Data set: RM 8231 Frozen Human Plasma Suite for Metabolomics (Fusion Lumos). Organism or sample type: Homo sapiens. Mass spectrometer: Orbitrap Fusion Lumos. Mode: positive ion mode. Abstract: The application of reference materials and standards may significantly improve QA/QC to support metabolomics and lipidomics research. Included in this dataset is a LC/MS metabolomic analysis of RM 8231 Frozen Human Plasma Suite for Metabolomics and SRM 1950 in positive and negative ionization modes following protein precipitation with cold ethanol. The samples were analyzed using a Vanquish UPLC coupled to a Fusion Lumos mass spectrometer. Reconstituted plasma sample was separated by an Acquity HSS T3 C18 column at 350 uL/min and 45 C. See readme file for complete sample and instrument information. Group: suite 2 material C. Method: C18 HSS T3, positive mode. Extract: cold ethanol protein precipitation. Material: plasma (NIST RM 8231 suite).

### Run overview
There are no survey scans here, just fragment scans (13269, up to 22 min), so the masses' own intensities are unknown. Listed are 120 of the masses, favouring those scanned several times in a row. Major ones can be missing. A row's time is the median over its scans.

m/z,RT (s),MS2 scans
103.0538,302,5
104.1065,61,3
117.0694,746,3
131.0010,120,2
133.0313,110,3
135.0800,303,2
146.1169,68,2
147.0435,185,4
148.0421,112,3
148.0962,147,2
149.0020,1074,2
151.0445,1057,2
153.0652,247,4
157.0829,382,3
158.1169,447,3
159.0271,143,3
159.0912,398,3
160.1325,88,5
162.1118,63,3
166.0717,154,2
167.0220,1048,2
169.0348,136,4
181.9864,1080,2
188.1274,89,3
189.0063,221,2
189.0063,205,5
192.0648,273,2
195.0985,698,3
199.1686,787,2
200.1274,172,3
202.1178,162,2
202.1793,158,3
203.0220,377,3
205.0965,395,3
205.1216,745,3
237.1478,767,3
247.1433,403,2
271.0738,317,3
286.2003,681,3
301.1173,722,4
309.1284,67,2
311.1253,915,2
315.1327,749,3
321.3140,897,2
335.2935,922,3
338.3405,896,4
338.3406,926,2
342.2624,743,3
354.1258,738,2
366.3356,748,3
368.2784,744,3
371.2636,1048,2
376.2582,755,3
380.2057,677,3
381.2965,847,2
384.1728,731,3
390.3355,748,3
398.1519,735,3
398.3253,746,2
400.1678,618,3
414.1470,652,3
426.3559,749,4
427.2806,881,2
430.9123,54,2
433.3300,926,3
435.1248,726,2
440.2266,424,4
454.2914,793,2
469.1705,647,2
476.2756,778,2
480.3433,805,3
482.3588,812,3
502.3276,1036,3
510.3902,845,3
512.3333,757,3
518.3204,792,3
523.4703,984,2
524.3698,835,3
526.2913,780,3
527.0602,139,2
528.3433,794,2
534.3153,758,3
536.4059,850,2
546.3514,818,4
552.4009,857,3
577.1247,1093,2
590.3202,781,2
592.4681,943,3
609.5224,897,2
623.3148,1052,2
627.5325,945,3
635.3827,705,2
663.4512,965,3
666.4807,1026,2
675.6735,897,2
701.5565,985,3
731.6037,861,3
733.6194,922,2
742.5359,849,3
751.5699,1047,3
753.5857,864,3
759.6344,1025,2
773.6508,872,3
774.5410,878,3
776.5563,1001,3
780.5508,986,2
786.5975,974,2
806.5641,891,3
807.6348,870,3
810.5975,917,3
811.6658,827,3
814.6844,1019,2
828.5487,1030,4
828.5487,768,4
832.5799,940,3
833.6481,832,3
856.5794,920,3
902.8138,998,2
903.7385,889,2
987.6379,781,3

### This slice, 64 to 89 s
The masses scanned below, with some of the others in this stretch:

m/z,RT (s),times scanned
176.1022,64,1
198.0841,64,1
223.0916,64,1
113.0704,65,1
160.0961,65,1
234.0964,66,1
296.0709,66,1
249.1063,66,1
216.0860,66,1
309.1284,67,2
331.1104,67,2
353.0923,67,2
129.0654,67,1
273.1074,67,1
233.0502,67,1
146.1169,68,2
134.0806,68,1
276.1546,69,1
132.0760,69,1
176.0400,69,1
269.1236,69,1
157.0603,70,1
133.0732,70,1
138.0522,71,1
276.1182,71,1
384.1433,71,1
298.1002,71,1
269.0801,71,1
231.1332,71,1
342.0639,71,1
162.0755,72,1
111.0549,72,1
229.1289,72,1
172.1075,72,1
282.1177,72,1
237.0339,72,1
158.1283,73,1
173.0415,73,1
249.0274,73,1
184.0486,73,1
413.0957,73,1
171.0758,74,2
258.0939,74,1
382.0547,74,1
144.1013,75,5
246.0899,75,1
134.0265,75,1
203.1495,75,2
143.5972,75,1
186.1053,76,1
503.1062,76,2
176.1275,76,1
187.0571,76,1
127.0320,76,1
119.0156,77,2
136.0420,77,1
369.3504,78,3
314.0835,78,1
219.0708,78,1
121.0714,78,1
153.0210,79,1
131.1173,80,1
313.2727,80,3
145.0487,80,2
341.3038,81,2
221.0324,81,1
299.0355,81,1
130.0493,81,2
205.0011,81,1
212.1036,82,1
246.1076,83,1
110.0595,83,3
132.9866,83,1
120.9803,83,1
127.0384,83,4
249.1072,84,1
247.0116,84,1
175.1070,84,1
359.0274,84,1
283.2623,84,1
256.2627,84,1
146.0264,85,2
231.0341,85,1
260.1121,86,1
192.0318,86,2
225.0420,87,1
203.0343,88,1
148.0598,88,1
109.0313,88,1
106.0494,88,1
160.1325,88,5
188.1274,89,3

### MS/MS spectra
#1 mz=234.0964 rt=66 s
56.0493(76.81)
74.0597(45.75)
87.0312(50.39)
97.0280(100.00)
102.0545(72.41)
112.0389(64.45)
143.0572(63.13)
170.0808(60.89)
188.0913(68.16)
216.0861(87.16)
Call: Composition C9H16NO6+; not identified further. Likely class: Carboxylic acids and derivatives.
Fragment ions: 56.0493 = C3H6N+; 74.0597 = C3H8NO+; 97.0280 = C5H5O2+; 102.0545 = C4H8NO2+; 112.0389 = C5H6NO2+; 170.0808 = C8H12NO3+ (loss of CH2O2 + H2O); 188.0913 = C8H14NO4+ (loss of CH2O2); 216.0861 = C9H14NO5+ (loss of H2O)

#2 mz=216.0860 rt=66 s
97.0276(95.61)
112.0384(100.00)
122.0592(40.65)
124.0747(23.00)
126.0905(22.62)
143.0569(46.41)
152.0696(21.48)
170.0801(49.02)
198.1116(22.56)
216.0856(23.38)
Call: Composition C9H14NO5+; not identified further.
Fragment ions: 97.0276 = C5H5O2+; 112.0384 = C5H6NO2+; 122.0592 = C7H8NO+ (loss of C2H6O4); 124.0747 = C7H10NO+ (loss of C2H4O4); 126.0905 = C7H12NO+ (loss of C2H2O4); 152.0696 = C8H10NO2+ (loss of CH2O2 + H2O); 170.0801 = C8H12NO3+ (loss of CH2O2); 216.0856 = precursor

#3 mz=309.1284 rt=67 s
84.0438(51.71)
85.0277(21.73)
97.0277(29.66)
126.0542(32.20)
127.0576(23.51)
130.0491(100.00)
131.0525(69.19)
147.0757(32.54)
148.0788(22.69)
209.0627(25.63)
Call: Ion C11H21N2O8+, likely [M+H]+ of C11H20N2O8; structure open. Likely class: Carboxylic acids and derivatives.
Possible structures for C11H20N2O8 [M+H]+ (probability): NC(=O)CCC(NC1OC(CO)C(O)C(O)C1O)C(=O)O: 25%; NC(=O)CCC(NC1(CO)OC(CO)C(O)C1O)C(=O)O: 8%; none of these: 67%
Fragment ions: 84.0438 = C4H6NO+; 85.0277 = C4H5O2+; 97.0277 = C5H5O2+; 126.0542 = C6H8NO2+; 130.0491 = C5H8NO3+; 147.0757 = C5H11N2O3+

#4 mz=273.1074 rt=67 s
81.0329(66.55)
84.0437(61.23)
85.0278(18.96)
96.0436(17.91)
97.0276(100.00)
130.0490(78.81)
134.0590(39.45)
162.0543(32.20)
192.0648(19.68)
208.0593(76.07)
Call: Appears at about the same time as scan 3, and the two masses fit one molecule, C11H20N2O8, as [M+H]+ there and [M+H-2H2O]+ here. That would make the ion C11H17N2O6+.
Fragment ions: 81.0329 = C5H5O+; 84.0437 = C4H6NO+; 85.0278 = C4H5O2+; 96.0436 = C5H6NO+; 97.0276 = C5H5O2+; 130.0490 = C5H8NO3+; 134.0590 = C8H8NO+; 162.0543 = C9H8NO2+; 192.0648 = C10H10NO3+; 208.0593 = C10H10NO4+

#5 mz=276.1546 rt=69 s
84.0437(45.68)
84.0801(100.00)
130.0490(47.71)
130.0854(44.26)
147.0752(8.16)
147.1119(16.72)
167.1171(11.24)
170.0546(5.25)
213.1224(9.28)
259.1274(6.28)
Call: [M+H]+ of C11H21N3O5: NC(CCCCNC(=O)CCC(N)C(=O)O)C(=O)O, or an isomer much like it. Likely class: Carboxylic acids and derivatives.
Possible structures for C11H21N3O5 [M+H]+ (probability): NC(CCCCNC(=O)CCC(N)C(=O)O)C(=O)O: 35%; gamma-Glutamyllysine, NCCCCC(NC(=O)CCC(N)C(=O)O)C(=O)O: 20%; none of these: 45%
Fragment ions: 84.0437 = C4H6NO+; 84.0801 = C5H10N+; 130.0490 = C5H8NO3+; 130.0854 = C6H12NO2+; 147.0752 = C5H11N2O3+; 147.1119 = C6H15N2O2+; 167.1171 = C9H15N2O+; 213.1224 = C10H17N2O3+ (loss of CH5NO2); 259.1274 = C11H19N2O5+ (loss of NH3)

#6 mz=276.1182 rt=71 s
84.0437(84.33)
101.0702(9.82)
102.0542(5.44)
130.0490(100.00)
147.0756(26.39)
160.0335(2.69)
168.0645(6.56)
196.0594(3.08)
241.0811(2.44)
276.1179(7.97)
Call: [M+H]+ of gamma-Glutamylglutamine (C10H17N3O6); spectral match. NC(=O)CCC(NC(=O)CCC(N)C(=O)O)C(=O)O Alternative with the same formula: Glu-Gln (NC(=O)CCC(NC(=O)C(N)CCC(=O)O)C(=O)O). Class: Carboxylic acids and derivatives.
Fragment ions: 84.0437 = C4H6NO+; 101.0702 = C4H9N2O+; 130.0490 = C5H8NO3+; 147.0756 = C5H11N2O3+; 168.0645 = C8H10NO3+; 196.0594 = C9H10NO4+; 241.0811 = C10H13N2O5+ (loss of H2O + NH3); 276.1179 = precursor

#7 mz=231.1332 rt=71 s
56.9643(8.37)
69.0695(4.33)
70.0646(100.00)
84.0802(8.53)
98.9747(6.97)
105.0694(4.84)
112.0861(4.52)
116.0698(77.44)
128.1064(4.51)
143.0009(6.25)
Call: Composition C10H19N2O4+; not identified further.
Fragment ions: 69.0695 = C5H9+; 70.0646 = C4H8N+; 84.0802 = C5H10N+; 105.0694 = C8H9+; 116.0698 = C5H10NO2+; 128.1064 = C7H14NO+

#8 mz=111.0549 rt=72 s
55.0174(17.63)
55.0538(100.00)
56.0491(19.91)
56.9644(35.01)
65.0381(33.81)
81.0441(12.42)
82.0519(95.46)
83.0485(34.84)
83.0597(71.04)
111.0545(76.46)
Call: Composition C5H7N2O+; not identified further. Likely class: Azoles. May be an in-source fragment.
Fragment ions: 55.0174 = C3H3O+ (loss of C2H4N2); 55.0538 = C4H7+ (loss of CN2O); 56.0491 = C3H6N+ (loss of C2HNO); 81.0441 = C4H5N2+ (loss of CH2O); 83.0597 = C4H7N2+ (loss of CO); 111.0545 = precursor

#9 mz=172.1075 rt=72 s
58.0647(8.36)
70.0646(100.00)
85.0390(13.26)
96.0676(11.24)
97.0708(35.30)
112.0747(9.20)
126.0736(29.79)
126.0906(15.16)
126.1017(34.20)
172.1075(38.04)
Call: Composition C7H14N3O2+; not identified further.
Fragment ions: 58.0647 = C3H8N+; 70.0646 = C4H8N+; 85.0390 = C3H5N2O+ (loss of C4H9NO); 112.0747 = C6H10NO+ (loss of CH4N2O); 126.1017 = C6H12N3+ (loss of CH2O2); 172.1075 = precursor

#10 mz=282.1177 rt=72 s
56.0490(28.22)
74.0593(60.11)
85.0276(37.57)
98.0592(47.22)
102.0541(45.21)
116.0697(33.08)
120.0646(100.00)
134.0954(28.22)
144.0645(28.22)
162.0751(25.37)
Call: Ion C10H20NO8+, likely [M+H]+ of C10H19NO8; structure open.
Possible structures for C10H19NO8 [M+H]+ (probability): CC(O)C(NC1OC(CO)C(O)C(O)C1O)C(=O)O: 17%; O-(alpha-mannosyl)-threonine, CC(OC1OC(CO)C(O)C(O)C1O)C(N)C(=O)O: 10%; CC(O)C(NC1(CO)OC(CO)C(O)C1O)C(=O)O: 5%; none of these: 68%
Fragment ions: 56.0490 = C3H6N+; 74.0593 = C3H8NO+; 85.0276 = C4H5O2+; 98.0592 = C5H8NO+; 102.0541 = C4H8NO2+; 116.0697 = C5H10NO2+; 120.0646 = C4H10NO3+; 134.0954 = C9H12N+; 144.0645 = C6H10NO3+; 162.0751 = C6H12NO4+

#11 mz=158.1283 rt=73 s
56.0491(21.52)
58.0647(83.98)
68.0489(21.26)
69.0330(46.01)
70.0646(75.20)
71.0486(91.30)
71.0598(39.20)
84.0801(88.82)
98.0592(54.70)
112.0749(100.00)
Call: Composition C7H16N3O+; not identified further. May be an in-source fragment.
Fragment ions: 56.0491 = C3H6N+; 58.0647 = C3H8N+; 68.0489 = C4H6N+ (loss of C3H10N2O); 69.0330 = C4H5O+ (loss of C3H11N3); 70.0646 = C4H8N+ (loss of C3H8N2O); 71.0486 = C4H7O+ (loss of C3H9N3); 71.0598 = C3H7N2+ (loss of C4H9NO); 84.0801 = C5H10N+ (loss of C2H6N2O); 98.0592 = C5H8NO+ (loss of C2H8N2); 112.0749 = C6H10NO+ (loss of CH6N2)

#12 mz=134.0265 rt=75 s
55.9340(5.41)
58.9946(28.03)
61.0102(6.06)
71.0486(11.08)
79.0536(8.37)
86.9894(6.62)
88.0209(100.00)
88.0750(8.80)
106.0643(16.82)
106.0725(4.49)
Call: Level 3: C4H7NO2S | [M+H]+ | Thiazolidine-4-carboxylic acid or isomer | O=C(O)C1CSCN1. (Organic acids and derivatives > Carboxylic acids and derivatives).
Fragment ions: 58.9946 = C2H3S+ (loss of C2H5NO2); 61.0102 = C2H5S+ (loss of C2H3NO2); 86.9894 = C3H3OS+ (loss of CH5NO); 88.0209 = C3H6NS+ (loss of CH2O2)

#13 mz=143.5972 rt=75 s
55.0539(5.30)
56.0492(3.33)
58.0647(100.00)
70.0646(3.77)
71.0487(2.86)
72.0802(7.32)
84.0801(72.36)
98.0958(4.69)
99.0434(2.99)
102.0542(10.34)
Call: Not annotated.

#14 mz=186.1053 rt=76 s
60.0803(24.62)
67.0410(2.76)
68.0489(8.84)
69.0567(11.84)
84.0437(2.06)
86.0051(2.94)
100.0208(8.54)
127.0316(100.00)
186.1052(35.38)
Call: Composition C8H16N3S+; not identified further. May be an in-source fragment.
Fragment ions: 60.0803 = C3H10N+; 68.0489 = C4H6N+; 100.0208 = C4H6NS+ (loss of C4H10N2); 127.0316 = C5H7N2S+ (loss of C3H9N); 186.1052 = precursor

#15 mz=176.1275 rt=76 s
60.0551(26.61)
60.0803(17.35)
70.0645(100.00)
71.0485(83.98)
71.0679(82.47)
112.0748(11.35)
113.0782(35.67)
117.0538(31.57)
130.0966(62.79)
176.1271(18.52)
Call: Composition C8H18NO3+; not identified further.
Fragment ions: 60.0803 = C3H10N+; 70.0645 = C4H8N+; 71.0485 = C4H7O+; 112.0748 = C6H10NO+; 117.0538 = C5H9O3+ (loss of C3H9N); 176.1271 = precursor

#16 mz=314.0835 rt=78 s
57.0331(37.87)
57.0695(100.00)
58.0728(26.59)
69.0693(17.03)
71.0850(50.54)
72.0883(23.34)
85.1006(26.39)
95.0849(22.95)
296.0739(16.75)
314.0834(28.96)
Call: Composition C11H17NNaO8+; not identified further. Another ion of the same compound would help confirm this.
Fragment ions: 57.0331 = C3H5O+; 57.0695 = C4H9+; 69.0693 = C5H9+; 71.0850 = C5H11+; 85.1006 = C6H13+; 95.0849 = C7H11+; 314.0834 = precursor

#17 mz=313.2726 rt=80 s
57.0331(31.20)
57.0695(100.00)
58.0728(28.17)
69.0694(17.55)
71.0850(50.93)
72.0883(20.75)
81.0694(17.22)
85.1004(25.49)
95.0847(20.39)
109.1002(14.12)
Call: Likely the lipid MG 16:0 (C19H38O4, [M+H-H2O]+).
Fragment ions: 57.0331 = C3H5O+; 57.0695 = C4H9+; 69.0694 = C5H9+; 71.0850 = C5H11+; 81.0694 = C6H9+; 85.1004 = C6H13+; 95.0847 = C7H11+; 109.1002 = C8H13+

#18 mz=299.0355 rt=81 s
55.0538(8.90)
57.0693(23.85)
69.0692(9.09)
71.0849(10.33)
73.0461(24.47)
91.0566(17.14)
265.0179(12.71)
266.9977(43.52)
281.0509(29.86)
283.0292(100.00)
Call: Likely metal adduct ion.

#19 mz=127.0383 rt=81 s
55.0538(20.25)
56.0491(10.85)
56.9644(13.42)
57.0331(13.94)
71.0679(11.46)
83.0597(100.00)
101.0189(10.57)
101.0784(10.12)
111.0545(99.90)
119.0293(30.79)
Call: Composition C6H7O3+; not identified further. A better scan would help confirm this. Some main peaks are unassigned, so the spectrum may be mixed.

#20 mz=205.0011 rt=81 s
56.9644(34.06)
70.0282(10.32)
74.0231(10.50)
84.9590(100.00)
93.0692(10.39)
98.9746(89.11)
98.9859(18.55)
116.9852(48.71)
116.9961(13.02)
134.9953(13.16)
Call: Reads as calcium adduct ion (CaC5H9O6+).

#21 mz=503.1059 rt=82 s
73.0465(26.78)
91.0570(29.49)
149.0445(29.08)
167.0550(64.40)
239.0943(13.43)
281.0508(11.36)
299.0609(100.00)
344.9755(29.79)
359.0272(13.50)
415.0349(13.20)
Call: By mass alone: 167.0550 C6H7N4O2+, 149.0445 C6H5N4O+.

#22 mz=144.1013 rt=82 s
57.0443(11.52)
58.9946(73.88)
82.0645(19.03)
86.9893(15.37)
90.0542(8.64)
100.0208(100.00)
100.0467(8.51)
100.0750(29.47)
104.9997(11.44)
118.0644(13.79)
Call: Composition C7H14NO2+; not identified further. A better scan would help confirm this. Some main peaks are unassigned, so the spectrum may be mixed.

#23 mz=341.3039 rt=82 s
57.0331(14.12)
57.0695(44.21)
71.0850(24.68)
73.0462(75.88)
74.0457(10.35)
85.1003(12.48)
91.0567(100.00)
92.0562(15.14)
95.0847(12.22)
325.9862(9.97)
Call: Composition C21H41O3+; not identified further. A better scan would help confirm this. Some main peaks are unassigned, so the spectrum may be mixed.

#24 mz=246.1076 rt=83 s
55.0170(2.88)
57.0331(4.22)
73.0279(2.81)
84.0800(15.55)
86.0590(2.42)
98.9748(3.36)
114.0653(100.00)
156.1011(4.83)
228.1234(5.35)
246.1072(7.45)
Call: Ion C9H16N3O5+, likely [M+H]+ of C9H15N3O5; structure open.
Fragment ions: 57.0331 = C3H5O+; 84.0800 = C5H10N+; 114.0653 = C4H8N3O+; 156.1011 = C8H14NO2+ (loss of CH2N2O3); 246.1072 = precursor

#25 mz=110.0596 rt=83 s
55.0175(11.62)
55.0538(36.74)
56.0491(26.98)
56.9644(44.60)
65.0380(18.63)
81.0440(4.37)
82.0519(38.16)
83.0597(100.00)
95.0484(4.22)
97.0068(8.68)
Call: Composition C6H8NO+; not identified further. A better scan would help confirm this. Some main peaks are unassigned, so the spectrum may be mixed.

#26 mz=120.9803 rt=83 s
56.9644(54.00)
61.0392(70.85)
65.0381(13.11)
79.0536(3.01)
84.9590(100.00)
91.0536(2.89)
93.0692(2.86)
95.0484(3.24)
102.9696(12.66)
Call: Reads as calcium adduct ion (CaCH5O4+).

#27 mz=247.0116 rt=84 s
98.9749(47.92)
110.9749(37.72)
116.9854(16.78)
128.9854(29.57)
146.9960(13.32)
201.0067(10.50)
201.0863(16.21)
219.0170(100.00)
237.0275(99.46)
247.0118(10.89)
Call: Reads as calcium adduct ion (CaC7H11O7+).

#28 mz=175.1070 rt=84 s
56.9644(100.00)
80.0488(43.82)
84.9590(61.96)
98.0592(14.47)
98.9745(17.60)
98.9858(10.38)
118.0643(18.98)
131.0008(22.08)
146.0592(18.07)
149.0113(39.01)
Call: Composition C7H15N2O3+; not identified further. A better scan would help confirm this. Some main peaks are unassigned, so the spectrum may be mixed.

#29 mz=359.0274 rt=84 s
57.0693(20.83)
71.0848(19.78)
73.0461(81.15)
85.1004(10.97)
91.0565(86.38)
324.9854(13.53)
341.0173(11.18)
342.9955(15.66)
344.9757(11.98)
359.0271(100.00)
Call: By mass alone: 85.1004 C6H13+, 71.0848 C5H11+, 57.0693 C4H9+.

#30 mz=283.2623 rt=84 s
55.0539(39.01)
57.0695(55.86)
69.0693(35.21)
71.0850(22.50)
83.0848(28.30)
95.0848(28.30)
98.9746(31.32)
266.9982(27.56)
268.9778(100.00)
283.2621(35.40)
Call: Composition C18H35O2+; not identified further. Likely class: Fatty Acyls.
Fragment ions: 55.0539 = C4H7+; 57.0695 = C4H9+; 69.0693 = C5H9+; 71.0850 = C5H11+; 83.0848 = C6H11+; 95.0848 = C7H11+; 283.2621 = precursor

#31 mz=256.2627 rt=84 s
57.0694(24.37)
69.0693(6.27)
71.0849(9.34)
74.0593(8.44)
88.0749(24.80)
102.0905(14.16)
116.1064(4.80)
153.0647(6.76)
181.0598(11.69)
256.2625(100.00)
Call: Likely Palmitamide, CCCCCCCCCCCCCCCC(N)=O or a close isomer (C16H33NO, [M+H]+). Likely class: Fatty Acyls.
Fragment ions: 57.0694 = C4H9+; 69.0693 = C5H9+; 71.0849 = C5H11+; 74.0593 = C3H8NO+; 88.0749 = C4H10NO+; 102.0905 = C5H12NO+; 116.1064 = C6H14NO+; 256.2625 = precursor

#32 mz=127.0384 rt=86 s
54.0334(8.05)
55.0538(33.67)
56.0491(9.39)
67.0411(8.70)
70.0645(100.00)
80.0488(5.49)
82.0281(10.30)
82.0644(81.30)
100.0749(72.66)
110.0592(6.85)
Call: By mass alone: 82.0281 C4H4NO+, 55.0538 C4H7+, 54.0334 C3H4N+.

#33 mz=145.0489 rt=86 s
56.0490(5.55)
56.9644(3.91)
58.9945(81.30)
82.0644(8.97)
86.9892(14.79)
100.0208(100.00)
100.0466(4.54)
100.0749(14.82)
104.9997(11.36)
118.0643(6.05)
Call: Tentative composition C6H9O4+. A better scan would help confirm this. Some main peaks are unassigned, so the spectrum may be mixed.

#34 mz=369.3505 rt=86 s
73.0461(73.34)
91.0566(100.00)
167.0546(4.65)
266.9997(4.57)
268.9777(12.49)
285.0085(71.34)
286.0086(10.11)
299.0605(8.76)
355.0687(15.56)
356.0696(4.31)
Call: Likely siloxane background ion.

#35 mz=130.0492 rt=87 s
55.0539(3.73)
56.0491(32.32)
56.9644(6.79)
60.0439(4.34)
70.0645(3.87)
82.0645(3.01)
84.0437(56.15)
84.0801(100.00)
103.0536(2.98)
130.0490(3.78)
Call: Ion C5H8NO3+, likely [M+H]+ of C5H7NO3; structure open.

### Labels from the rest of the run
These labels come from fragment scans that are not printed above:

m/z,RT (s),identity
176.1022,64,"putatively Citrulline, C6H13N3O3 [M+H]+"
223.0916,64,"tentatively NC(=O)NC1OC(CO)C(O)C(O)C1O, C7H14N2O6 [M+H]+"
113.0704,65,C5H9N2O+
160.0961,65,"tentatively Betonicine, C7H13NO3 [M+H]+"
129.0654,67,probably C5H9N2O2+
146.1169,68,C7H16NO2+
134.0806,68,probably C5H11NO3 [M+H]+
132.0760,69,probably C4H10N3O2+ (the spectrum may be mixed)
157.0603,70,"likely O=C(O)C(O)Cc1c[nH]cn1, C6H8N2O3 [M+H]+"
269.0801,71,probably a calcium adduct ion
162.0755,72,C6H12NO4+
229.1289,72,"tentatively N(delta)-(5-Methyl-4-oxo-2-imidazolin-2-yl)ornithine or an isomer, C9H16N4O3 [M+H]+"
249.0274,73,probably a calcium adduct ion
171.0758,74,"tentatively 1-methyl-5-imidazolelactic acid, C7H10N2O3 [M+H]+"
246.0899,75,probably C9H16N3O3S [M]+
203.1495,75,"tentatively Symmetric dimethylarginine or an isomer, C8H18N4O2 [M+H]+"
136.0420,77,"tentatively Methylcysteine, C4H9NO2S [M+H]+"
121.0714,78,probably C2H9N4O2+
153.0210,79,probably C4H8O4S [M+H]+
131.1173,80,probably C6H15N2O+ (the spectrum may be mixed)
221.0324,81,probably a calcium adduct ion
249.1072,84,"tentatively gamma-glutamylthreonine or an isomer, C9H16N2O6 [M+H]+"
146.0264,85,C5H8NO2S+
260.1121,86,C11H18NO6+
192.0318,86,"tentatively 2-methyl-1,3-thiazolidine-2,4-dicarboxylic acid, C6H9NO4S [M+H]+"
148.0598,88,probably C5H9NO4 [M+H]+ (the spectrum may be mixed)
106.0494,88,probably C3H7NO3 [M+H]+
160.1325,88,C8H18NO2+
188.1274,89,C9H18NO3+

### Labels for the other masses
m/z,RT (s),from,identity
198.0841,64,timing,probably [M+Na]+ of the molecule that gives 176.1022 (putatively Citrulline)
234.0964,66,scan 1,C9H16NO6+
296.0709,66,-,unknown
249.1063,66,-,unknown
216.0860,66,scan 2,C9H14NO5+
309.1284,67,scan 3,probably C11H20N2O8 [M+H]+
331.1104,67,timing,probably [M+Na]+ of the molecule that gives 309.1284 (C11H20N2O8)
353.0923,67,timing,probably [M+2Na-H]+ of the molecule that gives 309.1284 (C11H20N2O8)
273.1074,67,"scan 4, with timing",probably [M+H-2H2O]+ of the molecule that gives 309.1284 (C11H20N2O8)
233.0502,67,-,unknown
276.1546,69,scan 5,"NC(CCCCNC(=O)CCC(N)C(=O)O)C(=O)O or an isomer, C11H21N3O5 [M+H]+"
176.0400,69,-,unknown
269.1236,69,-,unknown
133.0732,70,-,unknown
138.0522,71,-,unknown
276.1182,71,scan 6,"putatively gamma-Glutamylglutamine or an isomer, C10H17N3O6 [M+H]+"
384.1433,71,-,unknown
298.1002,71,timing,probably [M+Na]+ of the molecule that gives 276.1182 (putatively gamma-Glutamylglutamine or an isomer)
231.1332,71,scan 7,C10H19N2O4+
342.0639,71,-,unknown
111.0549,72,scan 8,C5H7N2O+
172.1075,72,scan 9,C7H14N3O2+
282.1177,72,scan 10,probably C10H19NO8 [M+H]+
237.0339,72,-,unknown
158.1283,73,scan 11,C7H16N3O+
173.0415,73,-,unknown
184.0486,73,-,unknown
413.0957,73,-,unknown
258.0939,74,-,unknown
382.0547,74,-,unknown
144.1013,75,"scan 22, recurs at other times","probably C7H14NO2+ (the spectrum may be mixed) (perhaps background, or a peak's tail)"
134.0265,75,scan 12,"tentatively Thiazolidine-4-carboxylic acid or an isomer, C4H7NO2S [M+H]+"
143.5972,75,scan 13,unknown
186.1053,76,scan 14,C8H16N3S+
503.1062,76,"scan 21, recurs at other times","unknown (perhaps background, or a peak's tail)"
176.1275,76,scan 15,C8H18NO3+
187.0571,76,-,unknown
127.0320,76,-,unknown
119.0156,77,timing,probably [M+H-NH3]+ of the molecule that gives 136.0420 (tentatively Methylcysteine)
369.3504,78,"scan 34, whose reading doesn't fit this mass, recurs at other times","unknown (perhaps background, or a peak's tail)"
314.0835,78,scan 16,probably C11H17NNaO8+
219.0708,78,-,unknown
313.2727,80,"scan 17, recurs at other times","likely MG 16:0, C19H38O4 [M+H-H2O]+ (perhaps background, or a peak's tail)"
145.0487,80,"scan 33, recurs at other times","tentatively C6H9O4+ (the spectrum may be mixed) (perhaps background, or a peak's tail)"
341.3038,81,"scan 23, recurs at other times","probably C21H41O3+ (the spectrum may be mixed) (perhaps background, or a peak's tail)"
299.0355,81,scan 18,probably a metal adduct ion
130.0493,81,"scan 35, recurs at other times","probably C5H7NO3 [M+H]+ (perhaps background, or a peak's tail)"
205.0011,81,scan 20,probably a calcium adduct ion
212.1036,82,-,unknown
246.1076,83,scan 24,probably C9H15N3O5 [M+H]+
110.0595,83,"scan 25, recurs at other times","probably C6H8NO+ (the spectrum may be mixed) (perhaps background, or a peak's tail)"
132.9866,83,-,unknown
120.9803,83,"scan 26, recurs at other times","probably a calcium adduct ion (perhaps background, or a peak's tail)"
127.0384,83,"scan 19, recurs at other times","probably C6H7O3+ (the spectrum may be mixed) (perhaps background, or a peak's tail)"
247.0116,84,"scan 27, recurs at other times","probably a calcium adduct ion (perhaps background, or a peak's tail)"
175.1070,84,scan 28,probably C7H15N2O3+ (the spectrum may be mixed)
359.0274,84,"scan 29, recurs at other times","unknown (perhaps background, or a peak's tail)"
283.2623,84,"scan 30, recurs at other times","C18H35O2+ (perhaps background, or a peak's tail)"
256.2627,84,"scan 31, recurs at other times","likely Palmitamide or an isomer, C16H33NO [M+H]+, usually a lab contaminant (perhaps background, or a peak's tail)"
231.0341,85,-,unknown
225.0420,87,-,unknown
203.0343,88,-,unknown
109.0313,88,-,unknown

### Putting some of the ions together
- At 64 s, 2 masses probably come from one molecule, putatively Citrulline (C6H13N3O3): 176.1022 [M+H]+ and 198.0841 [M+Na]+.
- At 67 s, 4 masses probably come from one molecule, C11H20N2O8: 309.1284 [M+H]+, 331.1104 [M+Na]+, 273.1074 [M+H-2H2O]+ and 353.0923 [M+2Na-H]+.
- At 71 s, 2 masses probably come from one molecule, putatively gamma-Glutamylglutamine or an isomer (C10H17N3O6): 276.1182 [M+H]+ and 298.1002 [M+Na]+.
- At 77 s, 2 masses probably come from one molecule, tentatively Methylcysteine (C4H9NO2S): 136.0420 [M+H]+ and 119.0156 [M+H-NH3]+.